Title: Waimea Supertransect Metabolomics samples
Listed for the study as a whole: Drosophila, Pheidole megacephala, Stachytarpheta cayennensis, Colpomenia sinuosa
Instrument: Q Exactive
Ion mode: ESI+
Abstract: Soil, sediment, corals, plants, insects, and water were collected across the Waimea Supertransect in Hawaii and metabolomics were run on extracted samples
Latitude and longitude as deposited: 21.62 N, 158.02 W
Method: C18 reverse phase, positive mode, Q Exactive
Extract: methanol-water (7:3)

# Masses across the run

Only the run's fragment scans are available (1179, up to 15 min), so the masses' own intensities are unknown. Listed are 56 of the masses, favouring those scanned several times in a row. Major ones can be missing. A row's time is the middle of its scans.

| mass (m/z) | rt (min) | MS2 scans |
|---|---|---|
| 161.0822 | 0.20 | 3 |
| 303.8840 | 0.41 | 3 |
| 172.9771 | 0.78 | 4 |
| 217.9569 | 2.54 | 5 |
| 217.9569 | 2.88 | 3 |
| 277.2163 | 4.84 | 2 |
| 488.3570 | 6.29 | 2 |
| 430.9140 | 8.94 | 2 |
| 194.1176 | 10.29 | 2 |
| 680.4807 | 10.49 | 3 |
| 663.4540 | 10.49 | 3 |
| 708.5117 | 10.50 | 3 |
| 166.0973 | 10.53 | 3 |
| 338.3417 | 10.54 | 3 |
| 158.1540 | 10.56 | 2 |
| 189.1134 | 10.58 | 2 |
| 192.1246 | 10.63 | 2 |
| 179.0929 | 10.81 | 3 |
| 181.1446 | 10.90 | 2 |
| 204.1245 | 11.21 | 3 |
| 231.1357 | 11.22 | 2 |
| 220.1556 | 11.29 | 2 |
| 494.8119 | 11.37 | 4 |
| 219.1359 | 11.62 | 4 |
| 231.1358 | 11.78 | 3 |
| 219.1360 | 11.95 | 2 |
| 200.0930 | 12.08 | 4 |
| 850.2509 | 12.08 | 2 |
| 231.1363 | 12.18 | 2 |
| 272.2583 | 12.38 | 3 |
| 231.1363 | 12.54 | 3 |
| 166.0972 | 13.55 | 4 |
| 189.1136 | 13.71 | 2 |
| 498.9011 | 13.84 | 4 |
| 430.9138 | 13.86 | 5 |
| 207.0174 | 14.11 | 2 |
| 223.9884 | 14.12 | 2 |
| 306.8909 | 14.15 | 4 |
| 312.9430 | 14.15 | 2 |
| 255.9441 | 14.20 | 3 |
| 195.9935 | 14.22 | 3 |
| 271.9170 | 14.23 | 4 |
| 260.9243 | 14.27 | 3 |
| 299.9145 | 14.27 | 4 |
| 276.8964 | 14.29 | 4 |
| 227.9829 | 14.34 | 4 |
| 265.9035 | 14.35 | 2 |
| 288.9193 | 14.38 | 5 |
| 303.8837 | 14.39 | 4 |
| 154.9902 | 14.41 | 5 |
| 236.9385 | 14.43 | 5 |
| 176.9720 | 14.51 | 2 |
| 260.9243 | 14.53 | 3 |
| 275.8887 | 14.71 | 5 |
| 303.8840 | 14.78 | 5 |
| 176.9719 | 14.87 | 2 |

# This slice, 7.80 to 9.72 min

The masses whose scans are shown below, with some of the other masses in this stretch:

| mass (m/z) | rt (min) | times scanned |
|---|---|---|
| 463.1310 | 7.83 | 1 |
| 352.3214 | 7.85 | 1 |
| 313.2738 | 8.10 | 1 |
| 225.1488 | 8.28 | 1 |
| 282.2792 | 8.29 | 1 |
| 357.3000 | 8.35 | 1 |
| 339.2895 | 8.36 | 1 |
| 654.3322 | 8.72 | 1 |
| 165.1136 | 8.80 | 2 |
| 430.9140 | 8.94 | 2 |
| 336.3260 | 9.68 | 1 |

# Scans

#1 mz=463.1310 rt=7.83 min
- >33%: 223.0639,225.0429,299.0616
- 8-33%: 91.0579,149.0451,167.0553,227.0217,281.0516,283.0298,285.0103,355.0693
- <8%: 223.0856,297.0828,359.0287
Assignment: C23H25F3N2O5S, [M+H-2H2O]+, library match (level 2). SMILES CC1CN(c2ccc(OC(F)(F)F)cc2)CC(C)N1S(=O)(=O)c1cccc2c1CC(C(=O)O)C2 Isomers are not excluded.
Peak formulas, by exact mass:
m/z 91.0579 C4H11S+
m/z 281.0516 C16H11NO2S+•
m/z 283.0298 C15H9NO3S+•
m/z 297.0828 C20H10FN2+
m/z 299.0616 C16H13NO3S+•
m/z 355.0693 C19H10F3N2O2+

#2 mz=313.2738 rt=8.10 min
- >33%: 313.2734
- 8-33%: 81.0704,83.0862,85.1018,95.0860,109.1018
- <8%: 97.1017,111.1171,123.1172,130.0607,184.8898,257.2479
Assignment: Composition C19H37O3+; not identified further. Estimated probability 1.00. Class: Glycerolipids.
Peak formulas, by exact mass:
m/z 81.0704 C6H9+
m/z 83.0862 C6H11+
m/z 85.1018 C6H13+
m/z 95.0860 C7H11+
m/z 97.1017 C7H13+
m/z 109.1018 C8H13+
m/z 111.1171 C8H15+
m/z 123.1172 C9H15+ (loss of C10H22O3)
m/z 257.2479 C16H33O2+ (loss of C3H4O)
m/z 313.2734 C19H37O3+ precursor

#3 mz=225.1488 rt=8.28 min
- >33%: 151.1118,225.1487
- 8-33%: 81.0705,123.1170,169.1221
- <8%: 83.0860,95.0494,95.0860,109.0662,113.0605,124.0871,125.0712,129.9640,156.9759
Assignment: Composition C13H21O3+; not identified further. Estimated probability 0.99.
Peak formulas, by exact mass:
m/z 81.0705 C6H9+ (loss of C7H12O3)
m/z 95.0494 C6H7O+ (loss of C7H14O2)
m/z 95.0860 C7H11+ (loss of C6H10O3)
m/z 123.1170 C9H15+ (loss of C4H6O3)
m/z 151.1118 C10H15O+ (loss of C3H6O2)
m/z 169.1221 C10H17O2+ (loss of C3H4O)
m/z 225.1487 C13H21O3+ precursor

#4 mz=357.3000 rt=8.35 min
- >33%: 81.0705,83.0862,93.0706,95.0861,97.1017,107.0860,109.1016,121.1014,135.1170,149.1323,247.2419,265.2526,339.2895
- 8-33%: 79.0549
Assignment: Lipid MG 18:1 (C21H40O4, [M+H]+), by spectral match.
Peak formulas, by exact mass:
m/z 79.0549 C6H7+
m/z 81.0705 C6H9+
m/z 83.0862 C6H11+
m/z 93.0706 C7H9+
m/z 95.0861 C7H11+
m/z 97.1017 C7H13+
m/z 107.0860 C8H11+
m/z 109.1016 C8H13+
m/z 121.1014 C9H13+
m/z 135.1170 C10H15+
m/z 149.1323 C11H17+
m/z 265.2526 C18H33O+ (loss of C3H8O3)
m/z 339.2895 C21H39O3+ (loss of H2O)

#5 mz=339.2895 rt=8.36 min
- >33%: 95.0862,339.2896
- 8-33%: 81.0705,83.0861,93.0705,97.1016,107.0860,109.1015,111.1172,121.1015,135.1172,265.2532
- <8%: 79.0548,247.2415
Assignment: Comes out with scan 4, and the two masses fit one molecule, C21H40O4, as [M+H]+ there and [M+H-H2O]+ here. The ion is then C21H39O3+.
Peak formulas, by exact mass:
m/z 79.0548 C6H7+
m/z 81.0705 C6H9+
m/z 83.0861 C6H11+
m/z 93.0705 C7H9+
m/z 95.0862 C7H11+
m/z 97.1016 C7H13+
m/z 107.0860 C8H11+
m/z 109.1015 C8H13+
m/z 111.1172 C8H15+
m/z 121.1015 C9H13+
m/z 135.1172 C10H15+
m/z 265.2532 C18H33O+ (loss of C3H6O2)
m/z 339.2896 C21H39O3+ precursor

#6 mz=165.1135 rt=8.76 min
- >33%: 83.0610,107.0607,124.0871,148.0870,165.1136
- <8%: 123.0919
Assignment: Composition C8H13N4+; not identified further. Estimated probability 1.00.
Peak formulas, by exact mass:
m/z 83.0610 C4H7N2+ (loss of C4H6N2)
m/z 107.0607 C6H7N2+ (loss of C2H6N2)
m/z 124.0871 C6H10N3+ (loss of C2H3N)
m/z 148.0870 C8H10N3+ (loss of NH3)
m/z 165.1136 C8H13N4+ precursor

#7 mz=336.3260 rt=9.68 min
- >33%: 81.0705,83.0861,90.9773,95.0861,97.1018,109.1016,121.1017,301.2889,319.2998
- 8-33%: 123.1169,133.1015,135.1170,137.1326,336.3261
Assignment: Ion C22H42NO+, likely [M+H]+ of C22H41NO; structure open. Estimated probability 0.94.
Peak formulas, by exact mass:
m/z 81.0705 C6H9+
m/z 83.0861 C6H11+
m/z 95.0861 C7H11+
m/z 97.1018 C7H13+
m/z 109.1016 C8H13+
m/z 121.1017 C9H13+
m/z 123.1169 C9H15+
m/z 133.1015 C10H13+
m/z 135.1170 C10H15+
m/z 137.1326 C10H17+ (loss of C12H25NO)
m/z 319.2998 C22H39O+ (loss of NH3)
m/z 336.3261 C22H42NO+ precursor

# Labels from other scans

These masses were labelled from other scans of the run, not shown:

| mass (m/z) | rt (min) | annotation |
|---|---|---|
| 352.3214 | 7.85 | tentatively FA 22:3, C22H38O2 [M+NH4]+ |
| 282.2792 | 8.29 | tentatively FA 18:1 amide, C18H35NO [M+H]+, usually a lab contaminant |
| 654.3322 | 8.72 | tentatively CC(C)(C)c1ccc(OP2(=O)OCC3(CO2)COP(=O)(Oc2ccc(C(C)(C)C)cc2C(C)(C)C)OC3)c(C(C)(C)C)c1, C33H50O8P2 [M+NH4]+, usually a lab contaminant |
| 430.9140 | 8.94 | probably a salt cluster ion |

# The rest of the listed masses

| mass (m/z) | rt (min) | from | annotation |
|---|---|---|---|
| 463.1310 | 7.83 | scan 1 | putatively CC1CN(c2ccc(OC(F)(F)F)cc2)CC(C)N1S(=O)(=O)c1cccc2c1CC(C(=O)O)C2, C23H25F3N2O5S [M+H-2H2O]+ |
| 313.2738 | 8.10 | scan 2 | C19H37O3+ |
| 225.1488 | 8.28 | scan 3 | C13H21O3+ |
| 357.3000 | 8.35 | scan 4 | putatively MG 18:1, C21H40O4 [M+H]+ |
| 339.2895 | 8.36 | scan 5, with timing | probably [M+H-H2O]+ of the molecule that gives 357.3000 (putatively MG 18:1) |
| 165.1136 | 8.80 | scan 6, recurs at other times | C8H13N4+ (perhaps background, or a peak's tail) |
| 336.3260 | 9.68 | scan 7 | probably C22H41NO [M+H]+ |

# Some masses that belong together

- At 8.35 min, 2 masses probably come from one molecule, putatively MG 18:1 (C21H40O4): 357.3000 [M+H]+ and 339.2895 [M+H-H2O]+.